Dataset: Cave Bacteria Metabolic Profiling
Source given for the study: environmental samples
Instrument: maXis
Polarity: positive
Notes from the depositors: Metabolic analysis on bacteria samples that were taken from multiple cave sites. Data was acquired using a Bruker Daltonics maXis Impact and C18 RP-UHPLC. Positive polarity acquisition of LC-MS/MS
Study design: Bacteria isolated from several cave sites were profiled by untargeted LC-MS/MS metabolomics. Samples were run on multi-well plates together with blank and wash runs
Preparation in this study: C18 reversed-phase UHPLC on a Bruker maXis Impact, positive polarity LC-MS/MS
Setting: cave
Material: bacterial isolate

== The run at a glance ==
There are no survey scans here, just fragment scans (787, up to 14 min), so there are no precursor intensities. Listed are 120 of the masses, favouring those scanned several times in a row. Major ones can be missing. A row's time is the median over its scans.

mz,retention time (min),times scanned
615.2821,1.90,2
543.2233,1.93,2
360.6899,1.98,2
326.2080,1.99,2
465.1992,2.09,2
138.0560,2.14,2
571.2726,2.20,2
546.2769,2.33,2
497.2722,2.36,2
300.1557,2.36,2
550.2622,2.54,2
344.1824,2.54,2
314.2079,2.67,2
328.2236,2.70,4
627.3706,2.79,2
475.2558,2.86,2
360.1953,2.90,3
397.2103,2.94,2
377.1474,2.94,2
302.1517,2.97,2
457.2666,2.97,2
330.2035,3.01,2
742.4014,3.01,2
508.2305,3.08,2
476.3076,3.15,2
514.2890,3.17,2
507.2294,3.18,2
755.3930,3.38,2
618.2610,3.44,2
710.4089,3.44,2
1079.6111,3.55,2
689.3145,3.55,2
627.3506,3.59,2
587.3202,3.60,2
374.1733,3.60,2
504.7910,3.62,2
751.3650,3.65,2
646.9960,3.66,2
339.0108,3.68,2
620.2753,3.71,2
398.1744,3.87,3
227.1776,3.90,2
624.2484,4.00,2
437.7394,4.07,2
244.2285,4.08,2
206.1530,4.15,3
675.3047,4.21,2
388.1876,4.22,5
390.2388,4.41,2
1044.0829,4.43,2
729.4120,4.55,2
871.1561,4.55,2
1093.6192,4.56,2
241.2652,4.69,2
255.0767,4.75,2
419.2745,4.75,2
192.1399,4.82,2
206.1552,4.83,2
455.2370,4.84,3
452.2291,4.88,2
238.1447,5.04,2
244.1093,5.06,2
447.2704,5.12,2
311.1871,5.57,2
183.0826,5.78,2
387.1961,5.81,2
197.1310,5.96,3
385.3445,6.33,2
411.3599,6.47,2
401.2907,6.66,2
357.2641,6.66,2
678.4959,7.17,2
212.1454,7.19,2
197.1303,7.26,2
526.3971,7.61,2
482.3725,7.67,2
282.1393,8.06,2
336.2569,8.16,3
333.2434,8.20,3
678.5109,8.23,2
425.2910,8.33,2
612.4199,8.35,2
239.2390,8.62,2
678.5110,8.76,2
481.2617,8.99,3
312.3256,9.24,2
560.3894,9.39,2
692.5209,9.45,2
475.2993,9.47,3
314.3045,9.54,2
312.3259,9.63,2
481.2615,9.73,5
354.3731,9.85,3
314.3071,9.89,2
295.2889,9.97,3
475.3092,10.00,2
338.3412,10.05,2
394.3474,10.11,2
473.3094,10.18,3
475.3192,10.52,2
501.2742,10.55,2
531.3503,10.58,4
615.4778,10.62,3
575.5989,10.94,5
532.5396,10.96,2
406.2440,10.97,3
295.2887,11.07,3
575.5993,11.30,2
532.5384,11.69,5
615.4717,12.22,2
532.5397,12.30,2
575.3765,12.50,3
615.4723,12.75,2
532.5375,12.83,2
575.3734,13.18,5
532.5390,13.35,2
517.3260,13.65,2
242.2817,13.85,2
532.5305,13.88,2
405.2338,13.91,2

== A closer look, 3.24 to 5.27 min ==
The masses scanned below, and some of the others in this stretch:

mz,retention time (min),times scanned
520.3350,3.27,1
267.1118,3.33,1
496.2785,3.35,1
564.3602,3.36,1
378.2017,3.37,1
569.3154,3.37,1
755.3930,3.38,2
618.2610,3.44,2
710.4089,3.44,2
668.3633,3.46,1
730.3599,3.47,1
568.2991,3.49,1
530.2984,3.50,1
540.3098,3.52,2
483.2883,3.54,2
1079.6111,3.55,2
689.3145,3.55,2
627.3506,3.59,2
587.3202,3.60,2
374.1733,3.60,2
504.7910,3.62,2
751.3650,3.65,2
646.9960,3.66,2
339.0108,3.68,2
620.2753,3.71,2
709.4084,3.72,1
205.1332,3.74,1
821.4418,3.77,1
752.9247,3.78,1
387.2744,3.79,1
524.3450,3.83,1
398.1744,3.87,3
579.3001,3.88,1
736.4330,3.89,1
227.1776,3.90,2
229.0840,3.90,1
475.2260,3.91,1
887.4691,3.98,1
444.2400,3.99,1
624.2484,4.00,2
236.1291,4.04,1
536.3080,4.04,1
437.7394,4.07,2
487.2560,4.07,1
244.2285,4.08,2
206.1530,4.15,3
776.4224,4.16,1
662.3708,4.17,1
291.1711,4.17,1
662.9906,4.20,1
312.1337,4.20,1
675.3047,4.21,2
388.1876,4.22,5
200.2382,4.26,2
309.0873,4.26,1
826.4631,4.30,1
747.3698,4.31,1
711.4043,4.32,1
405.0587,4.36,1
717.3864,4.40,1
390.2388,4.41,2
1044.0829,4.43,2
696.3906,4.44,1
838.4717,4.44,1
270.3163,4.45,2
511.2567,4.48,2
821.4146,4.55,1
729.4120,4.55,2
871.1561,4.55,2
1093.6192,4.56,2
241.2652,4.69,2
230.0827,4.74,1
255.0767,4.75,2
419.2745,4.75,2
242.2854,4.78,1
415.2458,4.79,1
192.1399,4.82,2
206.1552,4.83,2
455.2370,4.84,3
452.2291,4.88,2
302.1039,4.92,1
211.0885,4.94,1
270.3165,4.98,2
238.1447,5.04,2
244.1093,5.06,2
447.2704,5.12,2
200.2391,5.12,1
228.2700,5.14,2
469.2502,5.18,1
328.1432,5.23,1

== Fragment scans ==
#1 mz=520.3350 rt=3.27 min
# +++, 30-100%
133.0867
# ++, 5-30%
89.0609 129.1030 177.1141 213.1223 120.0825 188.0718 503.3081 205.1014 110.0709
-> [M+NH4]+ of C22H46O12, probably undecaethylene glycol, OCCOCCOCCOCCOCCOCCOCCOCCOCCOCCOCCO. Confidence 0.85. Likely class: Organooxygen compounds.
Assigned peaks: 503.3081: C22H47O12+ (NH3 lost); 205.1014: C16H13+; 188.0718: C11H10NO2+; 177.1141: C8H17O4+ (*CCOCCOCCOCCO); 133.0867: C6H13O3+ (*CCOCCOCCO); 89.0609: C4H9O2+ (*CCOCCO)
Candidates for C22H46O12 [M+NH4]+, with the chance of each: undecaethylene glycol, OCCOCCOCCOCCOCCOCCOCCOCCOCCOCCOCCO 85%; other 15%

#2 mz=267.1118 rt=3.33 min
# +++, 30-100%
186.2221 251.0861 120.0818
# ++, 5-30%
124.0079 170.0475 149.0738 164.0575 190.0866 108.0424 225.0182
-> Best ion formula, uncertain: C14H16N2NaO2+. Another ion of the same compound would help confirm this. Much of the strong signal is not assigned to this ion.

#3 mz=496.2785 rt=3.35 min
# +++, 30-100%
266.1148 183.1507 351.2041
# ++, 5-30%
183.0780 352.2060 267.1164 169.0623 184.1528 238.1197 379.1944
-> C23H38N5O7+; most likely C23H37N5O7 as [M+H]+. No structure assigned. Confidence 0.97. Likely class: Polypeptides.
Assigned peaks: 379.1944: C18H27N4O5+; 238.1197: C11H16N3O3+; 183.1507: C10H19N2O+; 183.0780: C8H11N2O3+; 169.0623: C7H9N2O3+
Candidates for C23H37N5O7 [M+H]+, with the chance of each: CCC(C)C(NC(=O)C1CCCN1C(=O)CNC(=O)C1CCC(=O)N1)C(=O)NC(C(=O)O)C(C)C (in silico) 15%; CC(C)CC(NC(=O)C1CCCN1C(=O)CNC(=O)C1CCC(=O)N1)C(=O)NC(C(=O)O)C(C)C (in silico) 4%; other 81%

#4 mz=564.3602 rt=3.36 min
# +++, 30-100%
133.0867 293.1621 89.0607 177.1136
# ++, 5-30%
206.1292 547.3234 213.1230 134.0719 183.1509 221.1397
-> Best ion formula, uncertain: C24H54NO13+. Confidence 0.74.
Assigned peaks: 221.1397: C10H21O5+; 177.1136: C8H17O4+; 133.0867: C6H13O3+; 89.0607: C4H9O2+

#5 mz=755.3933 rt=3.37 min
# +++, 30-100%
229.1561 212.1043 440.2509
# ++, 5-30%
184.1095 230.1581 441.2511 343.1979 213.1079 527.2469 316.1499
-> C33H55N8O12+; most likely C33H54N8O12 as [M+H]+. No structure assigned. Confidence 0.94.
Assigned peaks: 229.1561: C11H21N2O3+; 212.1043: C9H14N3O3+

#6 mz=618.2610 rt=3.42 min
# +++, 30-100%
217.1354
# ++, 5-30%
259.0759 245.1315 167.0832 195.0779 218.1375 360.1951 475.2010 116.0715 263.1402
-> C29H40N5O8S+; most likely C29H39N5O8S as [M+H]+. No structure assigned. Confidence 0.97. Likely class: Polypeptides.
Assigned peaks: 116.0715: C5H10NO2+
Candidates for C29H39N5O8S [M+H]+, with the chance of each: CS(=O)CCC(NC(=O)C1CCC(=O)N1)C(=O)N1CCCC1C(=O)NC(Cc1ccccc1)C(=O)N1CCCC1C(=O)O (in silico) 14%; other 86%

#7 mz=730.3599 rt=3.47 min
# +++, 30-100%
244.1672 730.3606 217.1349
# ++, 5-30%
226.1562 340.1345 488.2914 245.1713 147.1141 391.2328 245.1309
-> C35H52N7O8S+; most likely C35H51N7O8S as [M+H]+. No structure assigned. Confidence 0.95.
Assigned peaks: 730.3606: C35H52N7O8S+ (precursor); 226.1562: C11H20N3O2+; 147.1141: C6H15N2O2+
Candidates for C35H51N7O8S [M+H]+, with the chance of each: CSCCC(NC(=O)C1CCC(=O)N1)C(=O)N1CCCC1C(=O)NC(Cc1ccccc1)C(=O)N1CCCC1C(=O)NC(CCCCN)C(=O)O (in silico) 23%; other 77%

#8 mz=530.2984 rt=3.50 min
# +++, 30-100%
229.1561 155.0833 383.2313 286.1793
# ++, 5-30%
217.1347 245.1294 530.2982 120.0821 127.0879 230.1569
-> C27H40N5O6+; most likely C27H39N5O6 as [M+H]+. No structure assigned. Confidence 0.99. Likely class: Polypeptides.
Assigned peaks: 530.2982: C27H40N5O6+ (precursor); 245.1294: C14H17N2O2+; 229.1561: C11H21N2O3+; 217.1347: C13H17N2O+; 155.0833: C7H11N2O2+; 127.0879: C6H11N2O+; 120.0821: C8H10N+

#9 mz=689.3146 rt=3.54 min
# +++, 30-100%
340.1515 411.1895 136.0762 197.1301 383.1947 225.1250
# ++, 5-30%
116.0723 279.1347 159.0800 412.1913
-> C32H45N6O11+; most likely C32H44N6O11 as [M+H]+. No structure assigned. Confidence 0.93. Likely class: Polypeptides.
Assigned peaks: 197.1301: C10H17N2O2+; 159.0800: C11H11O+; 136.0762: C8H10NO+; 116.0723: C5H10NO2+

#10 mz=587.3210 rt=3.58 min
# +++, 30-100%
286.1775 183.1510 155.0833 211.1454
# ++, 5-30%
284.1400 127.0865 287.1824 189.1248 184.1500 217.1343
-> C29H43N6O7+; most likely C29H42N6O7 as [M+H]+. No structure assigned. Confidence 0.95. Likely class: Polypeptides.
Assigned peaks: 284.1400: C16H18N3O2+; 217.1343: C13H17N2O+; 211.1454: C11H19N2O2+; 189.1248: C8H17N2O3+; 183.1510: C10H19N2O+; 155.0833: C7H11N2O2+; 127.0865: C6H11N2O+
Candidates for C29H42N6O7 [M+H]+, with the chance of each: CC(C)CC(NC(=O)C1CCCN1C(=O)C(Cc1ccccc1)NC(=O)C1CCCN1C(=O)CN)C(=O)NCC(=O)O (in silico) 13%; CCC(C)C(NC(=O)C1CCCN1C(=O)C(Cc1ccccc1)NC(=O)C1CCCN1C(=O)CN)C(=O)NCC(=O)O (in silico) 6%; other 81%

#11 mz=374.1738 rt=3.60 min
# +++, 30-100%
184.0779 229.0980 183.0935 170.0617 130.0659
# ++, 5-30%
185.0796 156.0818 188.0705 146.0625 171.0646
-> C19H24N3O5+; most likely C19H23N3O5 as [M+H]+. No structure assigned. Confidence 0.94.
Assigned peaks: 229.0980: C13H13N2O2+; 188.0705: C11H10NO2+; 184.0779: C12H10NO+; 183.0935: C12H11N2+; 170.0617: C11H8NO+; 156.0818: C11H10N+; 130.0659: C9H8N+
Candidates for C19H23N3O5 [M+H]+, with the chance of each: CC(C)C(NC(=O)C1(C)NC(C(=O)O)Cc2c1[nH]c1ccccc21)C(=O)O (in silico) 20%; other 80%

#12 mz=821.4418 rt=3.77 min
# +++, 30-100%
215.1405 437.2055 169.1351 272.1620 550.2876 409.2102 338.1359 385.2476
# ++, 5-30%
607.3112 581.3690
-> C38H61N8O12+; most likely C38H60N8O12 as [M+H]+. No structure assigned. Confidence 0.93. Likely class: Polypeptides.
Assigned peaks: 215.1405: C10H19N2O3+; 169.1351: C9H17N2O+
Candidates for C38H60N8O12 [M+H]+, with the chance of each: CC(C)CC(NC(=O)C(NC(=O)C1CCCN1C(=O)C(CCC(=O)O)NC(=O)C1CCC(=O)N1)C(C)C)C(=O)NCC(=O)N1CCCC1C(=O)NC(C(=O)O)C(C)C (in silico) 20%; other 80%

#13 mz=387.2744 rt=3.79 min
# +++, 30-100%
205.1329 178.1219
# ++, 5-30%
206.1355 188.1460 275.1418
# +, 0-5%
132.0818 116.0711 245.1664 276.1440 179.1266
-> The ion is C20H36N4NaO2+. Confidence 0.98.
Assigned peaks: 132.0818: C9H10N+

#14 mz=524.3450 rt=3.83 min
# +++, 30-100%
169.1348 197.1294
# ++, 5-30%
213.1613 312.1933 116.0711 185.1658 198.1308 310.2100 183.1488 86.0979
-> C26H46N5O6+; most likely C26H45N5O6 as [M+H]+. No structure assigned. Confidence 0.96. Likely class: Polypeptides.
Assigned peaks: 312.1933: C15H26N3O4+; 213.1613: C11H21N2O2+; 197.1294: C10H17N2O2+; 185.1658: C10H21N2O+; 183.1488: C10H19N2O+; 169.1348: C9H17N2O+; 116.0711: C5H10NO2+; 86.0979: C5H12N+
Candidates for C26H45N5O6 [M+H]+, with the chance of each: CC(C)CC(NC(=O)C(N)C(C)C)C(=O)N1CCCC1C(=O)NC(C(=O)N1CCCC1C(=O)O)C(C)C 45%; CCC(C)C(NC(=O)C(N)C(C)C)C(=O)N1CCCC1C(=O)NC(C(=O)N1CCCC1C(=O)O)C(C)C (in silico) 5%; other 50%

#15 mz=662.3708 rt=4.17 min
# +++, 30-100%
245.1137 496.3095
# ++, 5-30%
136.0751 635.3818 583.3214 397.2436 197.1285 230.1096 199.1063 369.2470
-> No formula scored well. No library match.

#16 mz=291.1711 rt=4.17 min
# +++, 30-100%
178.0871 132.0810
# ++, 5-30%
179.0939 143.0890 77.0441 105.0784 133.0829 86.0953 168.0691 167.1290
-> C16H23N2O3+; most likely C16H22N2O3 as [M+H]+. No structure assigned. This scan alone may not settle the call. Confidence 0.82.
Assigned peaks: 178.0871: C10H12NO2+; 132.0810: C9H10N+; 86.0953: C5H12N+

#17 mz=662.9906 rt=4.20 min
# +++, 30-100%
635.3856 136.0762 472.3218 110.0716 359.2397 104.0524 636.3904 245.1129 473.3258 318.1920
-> No formula scored well. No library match.

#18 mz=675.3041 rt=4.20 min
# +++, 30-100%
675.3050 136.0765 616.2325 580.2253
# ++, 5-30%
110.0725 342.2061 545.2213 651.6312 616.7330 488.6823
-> Neutral losses: C3H9N to 616.2325. No formula scored well. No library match.

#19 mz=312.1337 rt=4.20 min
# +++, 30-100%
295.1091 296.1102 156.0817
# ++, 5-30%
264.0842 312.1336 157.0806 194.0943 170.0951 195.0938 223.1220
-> C17H18N3O3+; most likely C17H17N3O3 as [M+H]+. No structure assigned. Confidence 0.78.
Assigned peaks: 312.1336: C17H18N3O3+ (precursor); 295.1091: C17H15N2O3+ (NH3 lost); 223.1220: C15H15N2+ (C2H3NO3 lost); 195.0938: C13H11N2+; 170.0951: C12H12N+; 156.0817: C11H10N+

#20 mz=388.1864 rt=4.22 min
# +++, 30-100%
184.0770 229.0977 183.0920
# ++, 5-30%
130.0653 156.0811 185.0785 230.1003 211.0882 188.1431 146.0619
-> Ranked ion formulas (unconfirmed): C20H26N3O5+, score 0.70. The first would be C20H25N3O5 as [M+H]+. Assuming C20H26N3O5+: assigned ions: 229.0977 C13H13N2O2+, 211.0882 C13H11N2O+, 188.1431 C13H18N+, 184.0770 C12H10NO+, 183.0920 C12H11N2+, 156.0811 C11H10N+, 146.0619 C9H8NO+, 130.0653 C9H8N+. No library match.

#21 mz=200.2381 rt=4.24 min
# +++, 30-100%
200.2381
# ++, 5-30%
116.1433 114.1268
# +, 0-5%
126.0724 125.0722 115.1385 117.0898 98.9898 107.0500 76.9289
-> Best ion formula, uncertain: C13H30N+.

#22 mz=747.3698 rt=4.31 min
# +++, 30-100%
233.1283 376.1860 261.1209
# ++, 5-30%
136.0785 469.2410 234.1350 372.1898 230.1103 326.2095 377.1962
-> C39H51N6O9+; most likely C39H50N6O9 as [M+H]+. No structure assigned. This scan alone may not settle the call. Confidence 0.85.
Assigned peaks: 233.1283: C13H17N2O2+

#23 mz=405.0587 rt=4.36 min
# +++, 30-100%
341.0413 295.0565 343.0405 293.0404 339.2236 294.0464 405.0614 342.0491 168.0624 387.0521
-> Neutral losses: CH2O2 + H2O to 341.0413. Ranked ion formulas (unconfirmed): C14H17N2O10S+, score 0.13. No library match.

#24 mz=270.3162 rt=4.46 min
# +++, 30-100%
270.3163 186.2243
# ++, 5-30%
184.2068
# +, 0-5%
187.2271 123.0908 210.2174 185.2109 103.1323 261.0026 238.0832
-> Best ion formula, uncertain: C18H40N+.

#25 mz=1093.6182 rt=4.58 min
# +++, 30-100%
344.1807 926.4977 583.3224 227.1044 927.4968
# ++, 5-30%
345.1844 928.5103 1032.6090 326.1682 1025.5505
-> Neutral losses: C5H8 to 1025.5505. No formula scored well. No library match.

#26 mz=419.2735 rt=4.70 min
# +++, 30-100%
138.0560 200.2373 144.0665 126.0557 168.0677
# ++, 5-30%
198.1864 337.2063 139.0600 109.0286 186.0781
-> C20H39N2O7+; most likely C20H38N2O7 as [M+H]+. No structure assigned. This scan alone may not settle the call. Confidence 0.81.
Assigned peaks: 200.2373: C13H30N+; 198.1864: C12H24NO+; 144.0665: C6H10NO3+; 138.0560: C7H8NO2+; 126.0557: C6H8NO2+; 109.0286: C6H5O2+

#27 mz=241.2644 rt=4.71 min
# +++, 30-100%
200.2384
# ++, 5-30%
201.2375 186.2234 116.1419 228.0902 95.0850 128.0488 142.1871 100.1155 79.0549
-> Fragments with one fitting formula: 116.1419 C7H18N+. Ranked ion formulas (unconfirmed): C15H33N2+, score 0.15. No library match.

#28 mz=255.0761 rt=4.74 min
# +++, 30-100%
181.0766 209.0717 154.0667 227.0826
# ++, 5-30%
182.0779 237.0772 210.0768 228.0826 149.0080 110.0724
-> C14H11N2O3+; most likely C14H10N2O3 as [M+H]+. No structure assigned. Confidence 0.81.
Assigned peaks: 227.0826: C13H11N2O2+ (CO lost); 209.0717: C13H9N2O+ (CH2O2 lost); 181.0766: C12H9N2+ (C2H2O3 lost); 154.0667: C11H8N+

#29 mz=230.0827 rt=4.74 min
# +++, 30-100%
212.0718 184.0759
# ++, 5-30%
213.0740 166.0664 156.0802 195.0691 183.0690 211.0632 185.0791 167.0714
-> Ion C13H12NO3+; neutral C13H11NO3, RDBE 9; structure open.
Assigned peaks: 212.0718: C13H10NO2+ (H2O lost); 184.0759: C12H10NO+ (CH2O2 lost); 166.0664: C12H8N+ (CH2O2 + H2O lost); 156.0802: C11H10N+ (C2H2O3 lost)

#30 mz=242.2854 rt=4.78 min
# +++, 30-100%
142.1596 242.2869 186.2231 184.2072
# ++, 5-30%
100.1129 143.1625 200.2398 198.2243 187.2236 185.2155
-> Tetrabutylammonium, CCCC[N+](CCCC)(CCCC)CCCC; C16H36N, [M]+. No standard was run. Confidence 0.91. Likely class: Organonitrogen compounds.
Assigned peaks: 242.2869: C16H36N+ (precursor); 186.2231: C12H28N+ (C4H8 lost); 184.2072: C12H26N+ (C4H10 lost); 142.1596: C9H20N+; 100.1129: C6H14N+
Candidates for C16H36N [M]+, with the chance of each: Tetrabutylammonium, CCCC[N+](CCCC)(CCCC)CCCC 91%; other 9%

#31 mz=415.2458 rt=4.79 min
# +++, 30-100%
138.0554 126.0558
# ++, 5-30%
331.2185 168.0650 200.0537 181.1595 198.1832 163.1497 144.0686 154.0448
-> Fragments with one fitting formula: 163.1497 C12H19+. No formula scored well. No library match.

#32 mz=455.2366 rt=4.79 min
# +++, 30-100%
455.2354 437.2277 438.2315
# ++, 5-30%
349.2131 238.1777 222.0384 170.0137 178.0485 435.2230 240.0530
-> Neutral losses: H2O to 437.2277. Ranked ion formulas (unconfirmed): C26H35N2O3S+, score 0.18. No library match.

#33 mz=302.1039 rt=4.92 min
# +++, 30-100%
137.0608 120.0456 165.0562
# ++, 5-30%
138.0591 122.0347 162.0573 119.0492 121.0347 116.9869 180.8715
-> Best ion formula, uncertain: C16H16NO5+. Confidence 0.61.
Assigned peaks: 165.0562: C9H9O3+; 137.0608: C8H9O2+; 120.0456: C7H6NO+; 119.0492: C8H7O+

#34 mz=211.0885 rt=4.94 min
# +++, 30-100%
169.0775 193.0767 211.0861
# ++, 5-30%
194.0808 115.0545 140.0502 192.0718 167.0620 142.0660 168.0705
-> 1-acetyl beta carboline, CC(=O)c1nccc2c1[nH]c1ccccc12; C13H10N2O, [M+H]+. No standard was run. Confidence 0.91. Likely class: Harmala alkaloids.
Assigned peaks: 211.0861: C13H11N2O+ (precursor); 193.0767: C13H9N2+ (H2O lost); 169.0775: C11H9N2+ (C2H2O lost); 167.0620: C11H7N2+ (C2H4O lost); 142.0660: C10H8N+ (C3H3NO lost); 140.0502: C10H6N+ (C3H5NO lost); 115.0545: C9H7+ (C4H4N2O lost)
Candidates for C13H10N2O [M+H]+, with the chance of each: 1-acetyl beta carboline, CC(=O)c1nccc2c1[nH]c1ccccc12 91%; other 9%

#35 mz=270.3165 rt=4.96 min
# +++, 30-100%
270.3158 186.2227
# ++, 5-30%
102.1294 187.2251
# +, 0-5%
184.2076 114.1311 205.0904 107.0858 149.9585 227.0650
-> Best ion formula, uncertain: C18H40N+. Confidence 0.66.
Assigned peaks: 270.3158: C18H40N+ (precursor); 186.2227: C12H28N+ (C6H12 lost); 184.2076: C12H26N+ (C6H14 lost); 102.1294: C6H16N+

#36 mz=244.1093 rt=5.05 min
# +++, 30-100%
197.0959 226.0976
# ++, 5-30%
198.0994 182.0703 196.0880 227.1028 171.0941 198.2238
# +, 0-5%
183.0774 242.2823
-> C13H14N3O2+; most likely C13H13N3O2 as [M+H]+. No structure assigned. Confidence 0.76.
Assigned peaks: 226.0976: C13H12N3O+ (H2O lost); 196.0880: C12H10N3+ (CH4O2 lost); 182.0703: C11H8N3+ (C2H6O2 lost)

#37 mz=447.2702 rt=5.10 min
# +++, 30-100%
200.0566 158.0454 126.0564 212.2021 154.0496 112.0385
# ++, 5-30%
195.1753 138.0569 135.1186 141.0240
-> Fragments with one fitting formula: 135.1186 C10H15+. No formula scored well. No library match.

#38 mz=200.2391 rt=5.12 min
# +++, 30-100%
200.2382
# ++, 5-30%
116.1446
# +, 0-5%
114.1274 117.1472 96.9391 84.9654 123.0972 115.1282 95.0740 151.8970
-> The ion is C13H30N+. Confidence 0.91. Likely class: Organonitrogen compounds. This scan alone may not settle the call.
Assigned peaks: 200.2382: C13H30N+ (precursor); 116.1446: C7H18N+ (C6H12 lost); 114.1274: C7H16N+ (C6H14 lost)

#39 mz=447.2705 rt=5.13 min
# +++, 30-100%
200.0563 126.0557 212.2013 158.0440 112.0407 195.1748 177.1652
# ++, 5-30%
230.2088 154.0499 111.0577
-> Fragments with one fitting formula: 112.0407 C5H6NO2+. No formula scored well. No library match.

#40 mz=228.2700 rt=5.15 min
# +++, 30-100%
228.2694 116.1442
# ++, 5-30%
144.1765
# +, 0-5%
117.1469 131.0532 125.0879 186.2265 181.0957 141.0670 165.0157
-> The ion is C15H34N+. Confidence 0.97. Likely class: Organonitrogen compounds. This scan alone may not settle the call.
Assigned peaks: 228.2694: C15H34N+ (precursor); 144.1765: C9H22N+ (C6H12 lost); 116.1442: C7H18N+

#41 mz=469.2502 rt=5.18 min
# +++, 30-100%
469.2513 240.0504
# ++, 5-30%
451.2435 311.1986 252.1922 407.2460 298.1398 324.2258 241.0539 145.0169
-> Neutral losses: H2O to 451.2435. No formula scored well. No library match.

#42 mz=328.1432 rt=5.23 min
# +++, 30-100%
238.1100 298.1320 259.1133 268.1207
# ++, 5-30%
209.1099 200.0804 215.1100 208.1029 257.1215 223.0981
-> Neutral losses: CH2O to 298.1320, C2H4O2 to 268.1207. No formula scored well. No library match.

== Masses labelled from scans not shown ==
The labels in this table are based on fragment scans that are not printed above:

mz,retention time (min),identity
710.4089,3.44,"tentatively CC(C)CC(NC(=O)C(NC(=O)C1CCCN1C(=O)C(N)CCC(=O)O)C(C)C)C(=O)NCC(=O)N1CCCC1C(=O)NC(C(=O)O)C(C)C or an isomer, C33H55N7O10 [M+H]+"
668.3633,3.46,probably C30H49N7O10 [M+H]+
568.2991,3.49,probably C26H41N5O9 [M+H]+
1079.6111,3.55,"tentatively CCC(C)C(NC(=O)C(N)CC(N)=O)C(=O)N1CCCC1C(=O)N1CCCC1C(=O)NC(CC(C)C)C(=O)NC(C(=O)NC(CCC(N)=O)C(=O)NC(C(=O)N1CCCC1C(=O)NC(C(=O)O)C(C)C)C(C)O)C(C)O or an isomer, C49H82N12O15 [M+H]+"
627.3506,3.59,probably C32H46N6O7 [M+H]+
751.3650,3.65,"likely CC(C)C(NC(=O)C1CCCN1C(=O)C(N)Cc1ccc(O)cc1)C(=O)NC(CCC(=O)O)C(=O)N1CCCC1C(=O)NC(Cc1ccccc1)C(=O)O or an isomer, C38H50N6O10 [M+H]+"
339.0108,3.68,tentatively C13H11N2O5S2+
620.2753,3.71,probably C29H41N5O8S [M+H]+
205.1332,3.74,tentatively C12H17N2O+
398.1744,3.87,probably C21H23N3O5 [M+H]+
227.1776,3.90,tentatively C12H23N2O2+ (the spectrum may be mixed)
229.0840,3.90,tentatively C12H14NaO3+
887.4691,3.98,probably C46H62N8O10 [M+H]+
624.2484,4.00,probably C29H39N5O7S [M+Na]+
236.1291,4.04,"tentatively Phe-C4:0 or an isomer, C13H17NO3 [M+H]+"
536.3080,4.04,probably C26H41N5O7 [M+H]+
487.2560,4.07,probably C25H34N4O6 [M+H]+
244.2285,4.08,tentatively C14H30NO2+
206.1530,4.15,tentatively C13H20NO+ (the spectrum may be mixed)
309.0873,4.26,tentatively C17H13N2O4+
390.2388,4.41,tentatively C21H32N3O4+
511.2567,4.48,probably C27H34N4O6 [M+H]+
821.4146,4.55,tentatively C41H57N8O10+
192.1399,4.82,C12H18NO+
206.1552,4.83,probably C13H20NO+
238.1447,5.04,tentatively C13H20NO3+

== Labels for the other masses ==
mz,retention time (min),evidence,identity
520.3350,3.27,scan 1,"likely undecaethylene glycol, C22H46O12 [M+NH4]+, usually a lab contaminant"
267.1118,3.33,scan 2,tentatively C14H16N2NaO2+ (the spectrum may be mixed)
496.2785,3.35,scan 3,probably C23H37N5O7 [M+H]+
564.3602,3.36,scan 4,tentatively C24H54NO13+
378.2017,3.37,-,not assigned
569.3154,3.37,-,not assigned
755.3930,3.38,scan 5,probably C33H54N8O12 [M+H]+
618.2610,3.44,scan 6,probably C29H39N5O8S [M+H]+
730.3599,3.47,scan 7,probably C35H51N7O8S [M+H]+
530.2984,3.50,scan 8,probably C27H39N5O6 [M+H]+
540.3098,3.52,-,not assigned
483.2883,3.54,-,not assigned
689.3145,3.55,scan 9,probably C32H44N6O11 [M+H]+
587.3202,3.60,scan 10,probably C29H42N6O7 [M+H]+
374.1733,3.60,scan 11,probably C19H23N3O5 [M+H]+
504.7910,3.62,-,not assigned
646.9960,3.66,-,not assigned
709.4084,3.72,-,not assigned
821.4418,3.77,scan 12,probably C38H60N8O12 [M+H]+
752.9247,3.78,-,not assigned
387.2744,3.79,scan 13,C20H36N4NaO2+
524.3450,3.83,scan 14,probably C26H45N5O6 [M+H]+
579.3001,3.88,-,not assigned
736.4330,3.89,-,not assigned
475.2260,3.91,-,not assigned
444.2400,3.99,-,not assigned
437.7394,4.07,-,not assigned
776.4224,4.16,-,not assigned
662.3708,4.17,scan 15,not assigned
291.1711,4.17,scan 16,probably C16H22N2O3 [M+H]+
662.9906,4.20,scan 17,not assigned
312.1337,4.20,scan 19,probably C17H17N3O3 [M+H]+
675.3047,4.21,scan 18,not assigned
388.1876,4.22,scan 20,not assigned
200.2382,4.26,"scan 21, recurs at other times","tentatively C13H30N+ (perhaps background, or a peak's tail)"
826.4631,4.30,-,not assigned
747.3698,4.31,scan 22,probably C39H50N6O9 [M+H]+
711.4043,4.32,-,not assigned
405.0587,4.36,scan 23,not assigned
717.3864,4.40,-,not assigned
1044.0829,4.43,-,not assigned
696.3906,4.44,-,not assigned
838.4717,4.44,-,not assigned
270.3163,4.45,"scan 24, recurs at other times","tentatively C18H40N+ (perhaps background, or a peak's tail)"
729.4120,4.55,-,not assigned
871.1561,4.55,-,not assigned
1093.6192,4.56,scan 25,not assigned
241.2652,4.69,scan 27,not assigned
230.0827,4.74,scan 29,C13H12NO3+
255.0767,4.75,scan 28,probably C14H10N2O3 [M+H]+
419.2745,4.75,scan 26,probably C20H38N2O7 [M+H]+
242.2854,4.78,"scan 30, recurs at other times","Tetrabutylammonium, C16H36N [M]+, usually a lab contaminant (perhaps background, or a peak's tail)"
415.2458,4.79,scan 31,not assigned
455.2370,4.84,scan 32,not assigned
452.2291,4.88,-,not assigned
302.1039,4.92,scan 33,tentatively C16H16NO5+
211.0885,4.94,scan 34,"1-acetyl beta carboline, C13H10N2O [M+H]+"
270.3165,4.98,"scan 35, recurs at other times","tentatively C18H40N+ (perhaps background, or a peak's tail)"
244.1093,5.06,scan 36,probably C13H13N3O2 [M+H]+
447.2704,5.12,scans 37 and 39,not assigned
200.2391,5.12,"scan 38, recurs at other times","probably C13H30N+ (perhaps background, or a peak's tail)"
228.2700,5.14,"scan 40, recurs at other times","probably C15H34N+ (perhaps background, or a peak's tail)"
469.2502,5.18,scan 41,not assigned
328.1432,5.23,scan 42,not assigned